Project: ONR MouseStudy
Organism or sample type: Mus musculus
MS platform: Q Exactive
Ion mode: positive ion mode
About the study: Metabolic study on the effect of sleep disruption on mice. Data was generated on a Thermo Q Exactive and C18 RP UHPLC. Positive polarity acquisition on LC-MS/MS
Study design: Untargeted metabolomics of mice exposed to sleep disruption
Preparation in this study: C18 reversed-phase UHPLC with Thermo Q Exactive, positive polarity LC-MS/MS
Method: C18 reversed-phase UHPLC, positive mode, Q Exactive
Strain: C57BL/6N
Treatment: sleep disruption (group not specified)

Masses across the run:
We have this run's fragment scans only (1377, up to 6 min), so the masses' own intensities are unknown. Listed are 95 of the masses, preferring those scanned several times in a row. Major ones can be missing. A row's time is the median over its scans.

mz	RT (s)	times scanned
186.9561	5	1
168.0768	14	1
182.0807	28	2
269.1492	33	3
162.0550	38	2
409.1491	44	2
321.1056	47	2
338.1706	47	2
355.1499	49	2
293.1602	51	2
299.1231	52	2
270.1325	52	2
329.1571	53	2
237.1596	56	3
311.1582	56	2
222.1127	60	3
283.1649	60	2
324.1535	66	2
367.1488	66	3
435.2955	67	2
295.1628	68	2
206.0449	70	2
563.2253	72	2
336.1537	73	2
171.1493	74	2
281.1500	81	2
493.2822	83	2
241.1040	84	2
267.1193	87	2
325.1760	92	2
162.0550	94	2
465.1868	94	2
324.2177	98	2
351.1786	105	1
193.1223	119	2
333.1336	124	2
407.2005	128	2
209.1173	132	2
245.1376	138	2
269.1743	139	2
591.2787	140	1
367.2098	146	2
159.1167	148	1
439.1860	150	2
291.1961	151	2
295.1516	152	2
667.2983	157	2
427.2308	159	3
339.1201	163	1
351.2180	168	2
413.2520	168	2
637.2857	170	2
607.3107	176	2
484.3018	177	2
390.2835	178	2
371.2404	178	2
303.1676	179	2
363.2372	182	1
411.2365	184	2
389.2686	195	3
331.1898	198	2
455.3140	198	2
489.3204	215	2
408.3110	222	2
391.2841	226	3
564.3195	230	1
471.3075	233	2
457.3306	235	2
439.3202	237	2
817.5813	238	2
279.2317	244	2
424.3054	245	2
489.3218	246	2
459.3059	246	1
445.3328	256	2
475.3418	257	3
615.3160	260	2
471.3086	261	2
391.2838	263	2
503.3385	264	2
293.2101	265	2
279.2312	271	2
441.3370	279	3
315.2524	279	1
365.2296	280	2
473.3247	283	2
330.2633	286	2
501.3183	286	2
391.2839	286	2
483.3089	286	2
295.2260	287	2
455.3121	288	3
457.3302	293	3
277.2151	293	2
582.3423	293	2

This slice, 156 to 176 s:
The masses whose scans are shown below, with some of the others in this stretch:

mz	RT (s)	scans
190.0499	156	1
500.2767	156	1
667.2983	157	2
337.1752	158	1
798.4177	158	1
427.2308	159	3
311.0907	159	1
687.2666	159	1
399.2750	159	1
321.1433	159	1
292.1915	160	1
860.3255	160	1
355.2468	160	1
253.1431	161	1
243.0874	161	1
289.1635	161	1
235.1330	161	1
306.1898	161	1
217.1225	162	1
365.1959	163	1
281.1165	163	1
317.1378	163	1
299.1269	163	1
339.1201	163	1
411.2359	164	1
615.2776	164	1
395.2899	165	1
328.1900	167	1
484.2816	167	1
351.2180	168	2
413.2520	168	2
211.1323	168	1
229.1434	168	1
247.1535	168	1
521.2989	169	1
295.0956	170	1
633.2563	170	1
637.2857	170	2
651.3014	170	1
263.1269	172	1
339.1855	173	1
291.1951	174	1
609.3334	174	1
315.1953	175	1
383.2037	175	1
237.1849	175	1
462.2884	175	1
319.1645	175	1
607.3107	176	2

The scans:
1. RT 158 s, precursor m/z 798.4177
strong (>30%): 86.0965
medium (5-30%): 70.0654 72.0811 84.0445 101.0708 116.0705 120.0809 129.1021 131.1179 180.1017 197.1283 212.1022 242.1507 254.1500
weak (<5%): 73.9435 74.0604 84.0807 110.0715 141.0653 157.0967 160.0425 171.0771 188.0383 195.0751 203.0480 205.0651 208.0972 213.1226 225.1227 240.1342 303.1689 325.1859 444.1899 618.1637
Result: By mass alone: 120.0809 C8H10N+, 116.0705 C5H10NO2+, 101.0708 C4H9N2O+, 86.0965 C5H12N+, 84.0445 C4H6NO+, 72.0811 C4H10N+, 70.0654 C4H8N+. Commonly read as 86.0965 (leucine or isoleucine immonium), 84.0445 (glutamate or glutamine fragment), 70.0654 (proline immonium), though other structures fit.

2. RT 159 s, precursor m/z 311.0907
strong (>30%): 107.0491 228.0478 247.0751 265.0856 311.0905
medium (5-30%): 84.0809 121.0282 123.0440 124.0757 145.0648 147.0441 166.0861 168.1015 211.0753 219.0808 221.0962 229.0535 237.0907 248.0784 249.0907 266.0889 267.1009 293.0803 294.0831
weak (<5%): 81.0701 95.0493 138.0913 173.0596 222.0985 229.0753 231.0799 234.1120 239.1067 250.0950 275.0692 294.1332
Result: Ion formula C18H15O5+; adduct and structure open.
Annotated peaks: m/z 311.0905 C18H15O5+ precursor; m/z 293.0803 C18H13O4+ (loss of H2O); m/z 267.1009 C17H15O3+ (loss of CO2); m/z 265.0856 C17H13O3+ (loss of CH2O2); m/z 249.0907 C17H13O2+ (loss of CH2O3); m/z 247.0751 C17H11O2+ (loss of CH2O2 + H2O); m/z 237.0907 C16H13O2+ (loss of C2H2O3); m/z 221.0962 C16H13O+ (loss of C2H2O4); m/z 219.0808 C16H11O+ (loss of C2H4O4); m/z 211.0753 C14H11O2+; m/z 147.0441 C9H7O2+; m/z 145.0648 C10H9O+; m/z 123.0440 C7H7O2+; m/z 121.0282 C7H5O2+; m/z 107.0491 C7H7O+

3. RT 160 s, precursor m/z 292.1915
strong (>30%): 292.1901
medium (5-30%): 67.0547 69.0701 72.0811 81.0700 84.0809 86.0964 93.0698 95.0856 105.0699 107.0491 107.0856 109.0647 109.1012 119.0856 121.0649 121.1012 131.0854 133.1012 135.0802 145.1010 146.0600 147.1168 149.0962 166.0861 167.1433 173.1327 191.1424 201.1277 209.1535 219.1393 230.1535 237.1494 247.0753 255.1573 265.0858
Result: Best ion formula, uncertain: C17H26NO3+.
Annotated peaks: m/z 292.1901 C17H26NO3+ precursor; m/z 237.1494 C14H21O3+ (loss of C3H5N); m/z 230.1535 C15H20NO+ (loss of C2H6O2); m/z 219.1393 C14H19O2+ (loss of C3H7NO); m/z 209.1535 C13H21O2+ (loss of C4H5NO); m/z 201.1277 C14H17O+ (loss of C3H9NO2); m/z 191.1424 C13H19O+; m/z 173.1327 C13H17+; m/z 167.1433 C11H19O+; m/z 166.0861 C9H12NO2+; m/z 149.0962 C10H13O+; m/z 147.1168 C11H15+; m/z 146.0600 C9H8NO+; m/z 145.1010 C11H13+; m/z 135.0802 C9H11O+; m/z 131.0854 C10H11+; m/z 121.0649 C8H9O+; m/z 119.0856 C9H11+; m/z 109.1012 C8H13+; m/z 109.0647 C7H9O+; m/z 107.0856 C8H11+; m/z 107.0491 C7H7O+; m/z 105.0699 C8H9+; m/z 95.0856 C7H11+; m/z 93.0698 C7H9+; m/z 86.0964 C5H12N+; m/z 84.0809 C5H10N+; m/z 81.0700 C6H9+; m/z 72.0811 C4H10N+; m/z 69.0701 C5H9+; m/z 67.0547 C5H7+

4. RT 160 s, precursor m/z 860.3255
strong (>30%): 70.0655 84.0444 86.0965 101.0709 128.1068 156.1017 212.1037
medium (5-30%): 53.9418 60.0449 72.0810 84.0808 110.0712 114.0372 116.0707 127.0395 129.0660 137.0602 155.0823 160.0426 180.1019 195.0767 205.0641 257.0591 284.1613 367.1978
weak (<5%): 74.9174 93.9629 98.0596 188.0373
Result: By mass alone: 127.0395 C6H7O3+, 116.0707 C5H10NO2+, 101.0709 C4H9N2O+, 86.0965 C5H12N+, 84.0808 C5H10N+, 84.0444 C4H6NO+, 72.0810 C4H10N+, 70.0655 C4H8N+, 60.0449 C2H6NO+. Commonly read as 86.0965 (leucine or isoleucine immonium), 84.0444 (glutamate or glutamine fragment), 70.0655 (proline immonium), though other structures fit.

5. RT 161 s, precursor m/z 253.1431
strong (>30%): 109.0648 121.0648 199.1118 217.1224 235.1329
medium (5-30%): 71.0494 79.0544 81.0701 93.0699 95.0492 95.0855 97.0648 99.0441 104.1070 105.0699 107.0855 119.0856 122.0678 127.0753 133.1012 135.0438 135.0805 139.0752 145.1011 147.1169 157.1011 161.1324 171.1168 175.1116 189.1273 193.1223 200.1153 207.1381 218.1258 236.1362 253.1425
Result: Ion formula C14H21O4+; adduct and structure open.
Annotated peaks: m/z 253.1425 C14H21O4+ precursor; m/z 235.1329 C14H19O3+ (loss of H2O); m/z 217.1224 C14H17O2+ (loss of 2 H2O); m/z 207.1381 C13H19O2+ (loss of CH2O2); m/z 199.1118 C14H15O+ (loss of 3 H2O); m/z 193.1223 C12H17O2+ (loss of C2H4O2); m/z 189.1273 C13H17O+ (loss of CH2O2 + H2O); m/z 175.1116 C12H15O+ (loss of C2H6O3); m/z 171.1168 C13H15+; m/z 161.1324 C12H17+ (loss of C2H4O4); m/z 157.1011 C12H13+; m/z 147.1169 C11H15+; m/z 145.1011 C11H13+; m/z 139.0752 C8H11O2+; m/z 135.0805 C9H11O+; m/z 135.0438 C8H7O2+; m/z 127.0753 C7H11O2+; m/z 121.0648 C8H9O+; m/z 119.0856 C9H11+; m/z 109.0648 C7H9O+; m/z 107.0855 C8H11+; m/z 105.0699 C8H9+; m/z 99.0441 C5H7O2+; m/z 97.0648 C6H9O+; m/z 95.0855 C7H11+; m/z 95.0492 C6H7O+; m/z 93.0699 C7H9+; m/z 81.0701 C6H9+; m/z 79.0544 C6H7+; m/z 71.0494 C4H7O+

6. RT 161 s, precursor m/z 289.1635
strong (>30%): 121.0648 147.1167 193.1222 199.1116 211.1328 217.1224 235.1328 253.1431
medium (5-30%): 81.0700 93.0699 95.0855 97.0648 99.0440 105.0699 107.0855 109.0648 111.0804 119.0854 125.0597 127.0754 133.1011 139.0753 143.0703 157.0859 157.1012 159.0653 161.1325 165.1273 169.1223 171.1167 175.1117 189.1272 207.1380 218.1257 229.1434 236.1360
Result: C14H25O6+; most likely C14H24O6 as [M+H]+. No structure assigned.
Structure candidates for C14H24O6 [M+H]+, most likely first: 3,10-dihydroxy-4,9-dimethyldodec-6-enedioic acid, CC(CC=CCC(C)C(O)CC(=O)O)C(O)CC(=O)O 30%; other 70%
Annotated peaks: m/z 253.1431 C14H21O4+ (loss of 2 H2O); m/z 235.1328 C14H19O3+ (loss of 3 H2O); m/z 229.1434 C12H21O4+ (loss of C2H4O2); m/z 217.1224 C14H17O2+; m/z 211.1328 C12H19O3+ (loss of C2H6O3); m/z 207.1380 C13H19O2+; m/z 199.1116 C14H15O+; m/z 193.1222 C12H17O2+; m/z 189.1272 C13H17O+; m/z 175.1117 C12H15O+; m/z 171.1167 C13H15+; m/z 169.1223 C10H17O2+; m/z 165.1273 C11H17O+; m/z 161.1325 C12H17+; m/z 159.0653 C7H11O4+; m/z 157.1012 C12H13+; m/z 157.0859 C8H13O3+; m/z 147.1167 C11H15+; m/z 143.0703 C7H11O3+; m/z 139.0753 C8H11O2+; m/z 127.0754 C7H11O2+; m/z 125.0597 C7H9O2+; m/z 121.0648 C8H9O+; m/z 119.0854 C9H11+; m/z 111.0804 C7H11O+; m/z 109.0648 C7H9O+; m/z 107.0855 C8H11+; m/z 105.0699 C8H9+; m/z 99.0440 C5H7O2+; m/z 97.0648 C6H9O+; m/z 95.0855 C7H11+; m/z 93.0699 C7H9+; m/z 81.0700 C6H9+

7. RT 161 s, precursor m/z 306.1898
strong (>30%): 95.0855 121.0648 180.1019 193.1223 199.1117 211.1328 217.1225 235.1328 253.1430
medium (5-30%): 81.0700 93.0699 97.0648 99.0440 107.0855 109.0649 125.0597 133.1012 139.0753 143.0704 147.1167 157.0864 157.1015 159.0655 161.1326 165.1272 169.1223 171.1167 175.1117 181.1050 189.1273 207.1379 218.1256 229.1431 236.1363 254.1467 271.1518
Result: Appears at about the same time as scan 6, and the two masses fit one molecule, C14H24O6, as [M+H]+ there and [M+NH4]+ here. So this ion is probably C14H28NO6+.
Structure candidates for C14H24O6 [M+NH4]+, most likely first: 3,10-dihydroxy-4,9-dimethyldodec-6-enedioic acid, CC(CC=CCC(C)C(O)CC(=O)O)C(O)CC(=O)O 29%; other 71%
Annotated peaks: m/z 253.1430 C14H21O4+ (loss of 2 H2O + NH3); m/z 235.1328 C14H19O3+; m/z 229.1431 C12H21O4+ (loss of C2H7NO2); m/z 217.1225 C14H17O2+; m/z 211.1328 C12H19O3+; m/z 207.1379 C13H19O2+; m/z 193.1223 C12H17O2+; m/z 189.1273 C13H17O+; m/z 175.1117 C12H15O+; m/z 171.1167 C13H15+; m/z 169.1223 C10H17O2+; m/z 165.1272 C11H17O+; m/z 161.1326 C12H17+; m/z 159.0655 C7H11O4+; m/z 157.1015 C12H13+; m/z 157.0864 C8H13O3+; m/z 147.1167 C11H15+; m/z 143.0704 C7H11O3+; m/z 139.0753 C8H11O2+; m/z 125.0597 C7H9O2+; m/z 121.0648 C8H9O+; m/z 109.0649 C7H9O+; m/z 107.0855 C8H11+; m/z 99.0440 C5H7O2+; m/z 97.0648 C6H9O+; m/z 95.0855 C7H11+; m/z 93.0699 C7H9+; m/z 81.0700 C6H9+

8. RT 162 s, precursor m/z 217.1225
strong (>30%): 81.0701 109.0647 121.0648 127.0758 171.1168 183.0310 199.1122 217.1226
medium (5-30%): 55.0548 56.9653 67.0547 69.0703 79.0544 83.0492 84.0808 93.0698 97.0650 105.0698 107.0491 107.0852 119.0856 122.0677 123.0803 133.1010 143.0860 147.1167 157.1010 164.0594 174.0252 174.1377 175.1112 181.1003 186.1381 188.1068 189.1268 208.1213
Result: Formula only (level 4): ion C14H17O2+; adduct uncertain.
Annotated peaks: m/z 217.1226 C14H17O2+ precursor; m/z 199.1122 C14H15O+ (loss of H2O); m/z 189.1268 C13H17O+ (loss of CO); m/z 181.1003 C14H13+ (loss of 2 H2O); m/z 175.1112 C12H15O+ (loss of C2H2O); m/z 171.1168 C13H15+ (loss of CH2O2); m/z 157.1010 C12H13+ (loss of C2H4O2); m/z 147.1167 C11H15+ (loss of C3H2O2); m/z 143.0860 C11H11+ (loss of C3H6O2); m/z 127.0758 C7H11O2+ (loss of C7H6); m/z 123.0803 C8H11O+ (loss of C6H6O); m/z 121.0648 C8H9O+ (loss of C6H8O); m/z 119.0856 C9H11+ (loss of C5H6O2); m/z 109.0647 C7H9O+; m/z 107.0852 C8H11+; m/z 107.0491 C7H7O+; m/z 105.0698 C8H9+; m/z 97.0650 C6H9O+; m/z 93.0698 C7H9+; m/z 83.0492 C5H7O+; m/z 81.0701 C6H9+; m/z 79.0544 C6H7+; m/z 69.0703 C5H9+; m/z 67.0547 C5H7+; m/z 55.0548 C4H7+

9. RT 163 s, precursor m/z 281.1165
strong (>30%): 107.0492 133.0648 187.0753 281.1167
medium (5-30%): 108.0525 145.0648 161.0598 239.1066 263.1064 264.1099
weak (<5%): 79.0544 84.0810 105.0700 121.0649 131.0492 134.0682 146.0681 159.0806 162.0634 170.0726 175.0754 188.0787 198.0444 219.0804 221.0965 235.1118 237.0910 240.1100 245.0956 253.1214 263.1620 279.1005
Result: Ion formula C18H17O3+; adduct and structure open.
Annotated peaks: m/z 281.1167 C18H17O3+ precursor; m/z 263.1064 C18H15O2+ (loss of H2O); m/z 239.1066 C16H15O2+ (loss of C2H2O); m/z 187.0753 C12H11O2+ (loss of C6H6O); m/z 161.0598 C10H9O2+; m/z 159.0806 C11H11O+; m/z 145.0648 C10H9O+; m/z 133.0648 C9H9O+; m/z 107.0492 C7H7O+

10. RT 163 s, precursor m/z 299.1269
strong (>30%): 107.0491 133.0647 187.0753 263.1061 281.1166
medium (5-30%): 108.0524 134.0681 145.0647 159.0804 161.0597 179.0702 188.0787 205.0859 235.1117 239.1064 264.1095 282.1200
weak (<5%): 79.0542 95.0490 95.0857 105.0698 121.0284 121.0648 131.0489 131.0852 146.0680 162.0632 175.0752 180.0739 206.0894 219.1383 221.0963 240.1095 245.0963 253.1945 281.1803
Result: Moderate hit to Enterolactone, O1CC(Cc2cccc(O)c2)C(Cc2cccc(O)c2)C1=O; C18H18O4 as [M+H]+. The formula is firmer than the structure.
Annotated peaks: m/z 281.1166 C18H17O3+ (loss of H2O); m/z 263.1061 C18H15O2+ (loss of 2 H2O); m/z 239.1064 C16H15O2+ (loss of C2H4O2); m/z 235.1117 C17H15O+ (loss of CH2O2 + H2O); m/z 205.0859 C12H13O3+ (loss of C6H6O); m/z 187.0753 C12H11O2+; m/z 179.0702 C10H11O3+; m/z 161.0597 C10H9O2+; m/z 159.0804 C11H11O+; m/z 145.0647 C10H9O+; m/z 133.0647 C9H9O+; m/z 107.0491 C7H7O+

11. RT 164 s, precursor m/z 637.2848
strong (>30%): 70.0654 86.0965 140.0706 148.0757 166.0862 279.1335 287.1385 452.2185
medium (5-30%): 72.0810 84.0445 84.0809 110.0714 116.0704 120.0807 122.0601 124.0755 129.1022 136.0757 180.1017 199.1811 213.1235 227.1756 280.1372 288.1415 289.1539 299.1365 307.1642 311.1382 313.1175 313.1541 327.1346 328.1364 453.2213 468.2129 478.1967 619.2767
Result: C33H41N4O9+; most likely C33H40N4O9 as [M+H]+. No structure assigned.
Annotated peaks: m/z 619.2767 C33H39N4O8+ (loss of H2O); m/z 478.1967 C26H28N3O6+; m/z 468.2129 C25H30N3O6+; m/z 452.2185 C25H30N3O5+; m/z 327.1346 C18H19N2O4+; m/z 313.1541 C18H21N2O3+; m/z 313.1175 C17H17N2O4+; m/z 311.1382 C18H19N2O3+; m/z 307.1642 C16H23N2O4+; m/z 289.1539 C16H21N2O3+; m/z 287.1385 C16H19N2O3+; m/z 279.1335 C14H19N2O4+; m/z 227.1756 C12H23N2O2+; m/z 213.1235 C10H17N2O3+; m/z 199.1811 C11H23N2O+; m/z 180.1017 C10H14NO2+; m/z 166.0862 C9H12NO2+; m/z 148.0757 C9H10NO+; m/z 140.0706 C7H10NO2+; m/z 136.0757 C8H10NO+; m/z 129.1022 C6H13N2O+; m/z 124.0755 C7H10NO+; m/z 122.0601 C7H8NO+; m/z 120.0807 C8H10N+; m/z 116.0704 C5H10NO2+; m/z 110.0714 C5H8N3+; m/z 86.0965 C5H12N+; m/z 84.0809 C5H10N+; m/z 84.0445 C4H6NO+; m/z 72.0810 C4H10N+; m/z 70.0654 C4H8N+

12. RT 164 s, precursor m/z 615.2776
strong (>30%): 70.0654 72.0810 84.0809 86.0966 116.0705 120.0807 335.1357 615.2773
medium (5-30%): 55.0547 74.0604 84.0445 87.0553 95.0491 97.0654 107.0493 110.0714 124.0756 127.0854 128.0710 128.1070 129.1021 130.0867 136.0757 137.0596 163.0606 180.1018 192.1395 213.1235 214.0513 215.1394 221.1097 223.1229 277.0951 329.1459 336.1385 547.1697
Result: By mass alone: 130.0867 C6H12NO2+, 128.0710 C6H10NO2+, 120.0807 C8H10N+, 116.0705 C5H10NO2+, 97.0654 C6H9O+, 87.0553 C3H7N2O+, 86.0966 C5H12N+, 84.0809 C5H10N+, 84.0445 C4H6NO+, 74.0604 C3H8NO+, 72.0810 C4H10N+, 70.0654 C4H8N+, 55.0547 C4H7+. Commonly read as 120.0807 (phenylalanine immonium), 86.0966 (leucine or isoleucine immonium), 84.0809 (lysine or pipecolate immonium), though other structures fit.

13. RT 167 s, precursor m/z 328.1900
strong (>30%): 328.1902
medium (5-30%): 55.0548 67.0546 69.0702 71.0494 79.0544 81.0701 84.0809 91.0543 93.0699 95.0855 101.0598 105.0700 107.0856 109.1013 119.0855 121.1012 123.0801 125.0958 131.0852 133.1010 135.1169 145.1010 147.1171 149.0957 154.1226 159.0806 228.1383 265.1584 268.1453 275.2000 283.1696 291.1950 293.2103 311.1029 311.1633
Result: Best ion formula, uncertain: C20H26NO3+. Another ion of the same compound would help confirm this.
Annotated peaks: m/z 328.1902 C20H26NO3+ precursor; m/z 311.1633 C20H23O3+ (loss of NH3); m/z 283.1696 C19H23O2+ (loss of CH3NO); m/z 268.1453 C18H20O2+•; m/z 265.1584 C19H21O+ (loss of CH5NO2); m/z 228.1383 C15H18NO+; m/z 159.0806 C11H11O+; m/z 154.1226 C9H16NO+; m/z 149.0957 C10H13O+; m/z 147.1171 C11H15+; m/z 145.1010 C11H13+; m/z 135.1169 C10H15+; m/z 131.0852 C10H11+; m/z 125.0958 C8H13O+; m/z 123.0801 C8H11O+; m/z 119.0855 C9H11+; m/z 109.1013 C8H13+; m/z 107.0856 C8H11+; m/z 105.0700 C8H9+; m/z 101.0598 C5H9O2+; m/z 95.0855 C7H11+; m/z 93.0699 C7H9+; m/z 91.0543 C7H7+; m/z 84.0809 C5H10N+; m/z 81.0701 C6H9+; m/z 79.0544 C6H7+; m/z 71.0494 C4H7O+; m/z 69.0702 C5H9+; m/z 67.0546 C5H7+; m/z 55.0548 C4H7+

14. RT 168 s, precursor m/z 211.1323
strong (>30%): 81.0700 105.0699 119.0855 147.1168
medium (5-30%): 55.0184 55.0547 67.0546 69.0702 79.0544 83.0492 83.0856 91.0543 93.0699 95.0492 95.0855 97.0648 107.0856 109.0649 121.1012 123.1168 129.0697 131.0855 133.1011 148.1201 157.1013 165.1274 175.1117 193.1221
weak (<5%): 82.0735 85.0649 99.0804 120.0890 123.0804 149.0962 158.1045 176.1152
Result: Ion formula C12H19O3+; adduct and structure open. Possibly formed in the source.
Annotated peaks: m/z 193.1221 C12H17O2+ (loss of H2O); m/z 175.1117 C12H15O+ (loss of 2 H2O); m/z 165.1274 C11H17O+ (loss of CH2O2); m/z 157.1013 C12H13+ (loss of 3 H2O); m/z 149.0962 C10H13O+ (loss of C2H6O2); m/z 147.1168 C11H15+ (loss of CH2O2 + H2O); m/z 131.0855 C10H11+; m/z 129.0697 C10H9+; m/z 123.1168 C9H15+ (loss of C3H4O3); m/z 119.0855 C9H11+ (loss of C3H8O3); m/z 109.0649 C7H9O+; m/z 107.0856 C8H11+; m/z 105.0699 C8H9+; m/z 97.0648 C6H9O+; m/z 95.0855 C7H11+; m/z 95.0492 C6H7O+; m/z 93.0699 C7H9+; m/z 91.0543 C7H7+; m/z 85.0649 C5H9O+; m/z 83.0856 C6H11+; m/z 83.0492 C5H7O+; m/z 81.0700 C6H9+; m/z 79.0544 C6H7+; m/z 69.0702 C5H9+; m/z 67.0546 C5H7+; m/z 55.0547 C4H7+; m/z 55.0184 C3H3O+

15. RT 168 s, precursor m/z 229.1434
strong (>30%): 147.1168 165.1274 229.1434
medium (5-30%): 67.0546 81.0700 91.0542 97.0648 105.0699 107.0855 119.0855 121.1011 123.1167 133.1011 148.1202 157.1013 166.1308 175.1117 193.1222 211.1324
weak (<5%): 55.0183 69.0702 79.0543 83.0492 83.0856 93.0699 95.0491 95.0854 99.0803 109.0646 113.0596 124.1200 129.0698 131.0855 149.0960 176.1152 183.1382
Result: Tentative: FA 12:2;O2 (C12H20O4, [M+H]+). Only the carbons, unsaturation and extra oxygens of the chain are known. Class: fatty acid.
Annotated peaks: m/z 229.1434 C12H21O4+ precursor; m/z 193.1222 C12H17O2+ (loss of 2 H2O); m/z 183.1382 C11H19O2+ (loss of CH2O2); m/z 175.1117 C12H15O+ (loss of 3 H2O); m/z 165.1274 C11H17O+ (loss of CH2O2 + H2O); m/z 157.1013 C12H13+; m/z 147.1168 C11H15+; m/z 129.0698 C10H9+; m/z 123.1167 C9H15+; m/z 119.0855 C9H11+; m/z 113.0596 C6H9O2+; m/z 109.0646 C7H9O+; m/z 107.0855 C8H11+; m/z 105.0699 C8H9+; m/z 99.0803 C6H11O+; m/z 97.0648 C6H9O+; m/z 95.0854 C7H11+; m/z 95.0491 C6H7O+; m/z 93.0699 C7H9+; m/z 91.0542 C7H7+; m/z 83.0856 C6H11+; m/z 83.0492 C5H7O+; m/z 81.0700 C6H9+; m/z 79.0543 C6H7+; m/z 69.0702 C5H9+; m/z 67.0546 C5H7+; m/z 55.0183 C3H3O+

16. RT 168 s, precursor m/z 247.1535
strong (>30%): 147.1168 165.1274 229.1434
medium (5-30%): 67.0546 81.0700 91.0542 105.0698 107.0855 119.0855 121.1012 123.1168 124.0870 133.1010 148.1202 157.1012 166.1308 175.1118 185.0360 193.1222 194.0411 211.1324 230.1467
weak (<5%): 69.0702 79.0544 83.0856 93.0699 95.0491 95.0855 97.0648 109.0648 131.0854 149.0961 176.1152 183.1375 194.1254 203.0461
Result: C12H23O5+; most likely C12H22O5 as [M+H]+. No structure assigned.
Annotated peaks: m/z 229.1434 C12H21O4+ (loss of H2O); m/z 211.1324 C12H19O3+ (loss of 2 H2O); m/z 193.1222 C12H17O2+ (loss of 3 H2O); m/z 175.1118 C12H15O+; m/z 165.1274 C11H17O+; m/z 157.1012 C12H13+; m/z 147.1168 C11H15+; m/z 123.1168 C9H15+; m/z 119.0855 C9H11+; m/z 107.0855 C8H11+; m/z 105.0698 C8H9+; m/z 97.0648 C6H9O+; m/z 93.0699 C7H9+; m/z 91.0542 C7H7+; m/z 81.0700 C6H9+; m/z 69.0702 C5H9+; m/z 67.0546 C5H7+

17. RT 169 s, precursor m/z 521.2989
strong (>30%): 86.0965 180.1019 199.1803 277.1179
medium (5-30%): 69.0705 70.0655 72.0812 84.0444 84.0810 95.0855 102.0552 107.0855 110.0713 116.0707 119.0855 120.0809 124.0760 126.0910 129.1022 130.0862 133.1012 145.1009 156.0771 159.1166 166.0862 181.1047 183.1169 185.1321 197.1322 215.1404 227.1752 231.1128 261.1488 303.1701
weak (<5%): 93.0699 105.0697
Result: C26H41N4O7+; most likely C26H40N4O7 as [M+H]+. No structure assigned. A better scan would help confirm this.
Structure candidates for C26H40N4O7 [M+H]+, most likely first: CCC(C)C(N)C(=O)NC(C(=O)NC(CCC(=O)O)C(=O)NC(Cc1ccccc1)C(=O)O)C(C)CC (in silico) 9%; CCC(C)C(N)C(=O)NC(CC(C)C)C(=O)NC(CCC(=O)O)C(=O)NC(Cc1ccccc1)C(=O)O (in silico) 3%; CCC(C)C(NC(=O)C(N)CC(C)C)C(=O)NC(CCC(=O)O)C(=O)NC(Cc1ccccc1)C(=O)O (in silico) 3%; other 85%
Annotated peaks: m/z 303.1701 C17H23N2O3+; m/z 277.1179 C14H17N2O4+; m/z 261.1488 C16H21O3+; m/z 231.1128 C13H15N2O2+; m/z 227.1752 C12H23N2O2+; m/z 215.1404 C13H17N3+•; m/z 199.1803 C11H23N2O+; m/z 197.1322 C15H17+; m/z 185.1321 C14H17+; m/z 183.1169 C14H15+; m/z 180.1019 C10H14NO2+; m/z 166.0862 C9H12NO2+; m/z 159.1166 C12H15+; m/z 156.0771 C6H10N3O2+; m/z 145.1009 C11H13+; m/z 130.0862 C6H12NO2+; m/z 129.1022 C6H13N2O+; m/z 126.0910 C7H12NO+; m/z 124.0760 C7H10NO+; m/z 120.0809 C8H10N+; m/z 119.0855 C9H11+; m/z 116.0707 C5H10NO2+; m/z 110.0713 C5H8N3+; m/z 107.0855 C8H11+; m/z 105.0697 C8H9+; m/z 102.0552 C4H8NO2+; m/z 95.0855 C7H11+; m/z 93.0699 C7H9+; m/z 86.0965 C5H12N+; m/z 84.0810 C5H10N+; m/z 84.0444 C4H6NO+; m/z 72.0812 C4H10N+; m/z 70.0655 C4H8N+; m/z 69.0705 C5H9+

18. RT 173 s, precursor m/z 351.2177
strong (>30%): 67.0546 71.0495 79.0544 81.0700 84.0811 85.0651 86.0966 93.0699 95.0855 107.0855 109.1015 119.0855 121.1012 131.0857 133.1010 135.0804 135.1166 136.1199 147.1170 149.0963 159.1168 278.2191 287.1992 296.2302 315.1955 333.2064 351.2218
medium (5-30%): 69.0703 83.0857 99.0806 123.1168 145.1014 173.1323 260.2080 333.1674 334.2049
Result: Precursor loses H2O to 333.2064, 2 H2O to 315.1955. By mass alone: 173.1323 C13H17+, 159.1168 C12H15+, 147.1170 C11H15+, 145.1014 C11H13+, 135.1166 C10H15+, 131.0857 C10H11+, 123.1168 C9H15+, 119.0855 C9H11+, 109.1015 C8H13+, 107.0855 C8H11+, 95.0855 C7H11+, 93.0699 C7H9+, 86.0966 C5H12N+, 85.0651 C5H9O+, 84.0811 C5H10N+, 83.0857 C6H11+, 81.0700 C6H9+, 79.0544 C6H7+, 71.0495 C4H7O+, 69.0703 C5H9+, 67.0546 C5H7+. Commonly read as 86.0966 (leucine or isoleucine immonium), 84.0811 (lysine or pipecolate immonium), though other structures fit.

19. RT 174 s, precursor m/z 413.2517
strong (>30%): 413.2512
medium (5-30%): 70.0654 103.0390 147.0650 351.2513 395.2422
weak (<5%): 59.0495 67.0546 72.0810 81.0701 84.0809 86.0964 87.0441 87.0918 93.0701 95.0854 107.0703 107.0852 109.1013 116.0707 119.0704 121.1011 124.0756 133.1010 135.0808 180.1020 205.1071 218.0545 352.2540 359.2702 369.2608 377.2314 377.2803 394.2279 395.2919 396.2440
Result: Precursor loses H2O to 395.2422. By mass alone: 135.0808 C9H11O+, 119.0704 C5H11O3+, 116.0707 C5H10NO2+, 109.1013 C8H13+, 107.0852 C8H11+, 103.0390 C4H7O3+, 93.0701 C7H9+, 87.0918 C4H11N2+, 87.0441 C4H7O2+, 86.0964 C5H12N+, 84.0809 C5H10N+, 81.0701 C6H9+, 72.0810 C4H10N+, 70.0654 C4H8N+, 67.0546 C5H7+, 59.0495 C3H7O+. Commonly read as 86.0964 (leucine or isoleucine immonium), 84.0809 (lysine or pipecolate immonium), 70.0654 (proline immonium), though other structures fit.

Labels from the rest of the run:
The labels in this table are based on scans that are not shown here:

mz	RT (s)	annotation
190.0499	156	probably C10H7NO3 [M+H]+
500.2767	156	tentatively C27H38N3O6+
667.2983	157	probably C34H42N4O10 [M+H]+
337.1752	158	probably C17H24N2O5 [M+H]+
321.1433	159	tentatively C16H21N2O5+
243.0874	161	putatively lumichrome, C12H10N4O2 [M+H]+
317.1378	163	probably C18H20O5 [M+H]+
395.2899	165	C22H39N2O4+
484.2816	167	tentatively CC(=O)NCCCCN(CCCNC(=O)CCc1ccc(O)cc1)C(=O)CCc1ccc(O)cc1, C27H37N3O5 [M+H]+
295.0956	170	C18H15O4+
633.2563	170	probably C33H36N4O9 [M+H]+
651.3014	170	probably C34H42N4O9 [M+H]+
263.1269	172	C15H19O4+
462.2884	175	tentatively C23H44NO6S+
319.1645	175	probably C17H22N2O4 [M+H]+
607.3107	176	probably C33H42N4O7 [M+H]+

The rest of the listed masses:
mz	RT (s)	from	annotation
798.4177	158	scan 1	unknown
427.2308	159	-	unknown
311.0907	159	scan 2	C18H15O5+
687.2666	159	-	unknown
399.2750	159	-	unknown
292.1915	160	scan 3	tentatively C17H26NO3+
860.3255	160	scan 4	unknown
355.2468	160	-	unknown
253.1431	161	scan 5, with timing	probably [M+H-2H2O]+ of the molecule that gives 289.1635 (C14H24O6)
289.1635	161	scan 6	probably C14H24O6 [M+H]+
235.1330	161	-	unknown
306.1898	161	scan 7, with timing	probably [M+NH4]+ of the molecule that gives 289.1635 (C14H24O6)
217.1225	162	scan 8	C14H17O2+
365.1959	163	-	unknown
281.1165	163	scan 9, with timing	probably [M+H-H2O]+ of the molecule that gives 299.1269 (tentatively Enterolactone or an isomer)
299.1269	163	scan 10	tentatively Enterolactone or an isomer, C18H18O4 [M+H]+
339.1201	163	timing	probably [M+Na]+ of the molecule that gives 317.1378 (C18H20O5)
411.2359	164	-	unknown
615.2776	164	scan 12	unknown
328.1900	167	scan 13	tentatively C20H26NO3+
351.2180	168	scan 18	unknown
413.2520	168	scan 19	unknown
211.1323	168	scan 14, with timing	probably [M+H-H2O]+ of the molecule that gives 229.1434 (tentatively FA 12:2;O2 or an isomer)
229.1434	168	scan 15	tentatively FA 12:2;O2 or an isomer, C12H20O4 [M+H]+
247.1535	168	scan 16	probably C12H22O5 [M+H]+
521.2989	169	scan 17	probably C26H40N4O7 [M+H]+
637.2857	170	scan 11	probably C33H40N4O9 [M+H]+
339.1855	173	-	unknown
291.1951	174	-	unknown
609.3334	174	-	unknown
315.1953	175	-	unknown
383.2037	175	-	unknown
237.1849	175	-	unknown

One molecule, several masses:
- At 161 s, 3 masses probably come from one molecule, C14H24O6: 289.1635 [M+H]+, 306.1898 [M+NH4]+ and 253.1431 [M+H-2H2O]+.
- At 163 s, 2 masses probably come from one molecule, C18H20O5: 317.1378 [M+H]+ and 339.1201 [M+Na]+.
- At 163 s, 2 masses probably come from one molecule, tentatively Enterolactone or an isomer (C18H18O4): 299.1269 [M+H]+ and 281.1165 [M+H-H2O]+.
- At 168 s, 2 masses probably come from one molecule, tentatively FA 12:2;O2 or an isomer (C12H20O4): 229.1434 [M+H]+ and 211.1323 [M+H-H2O]+.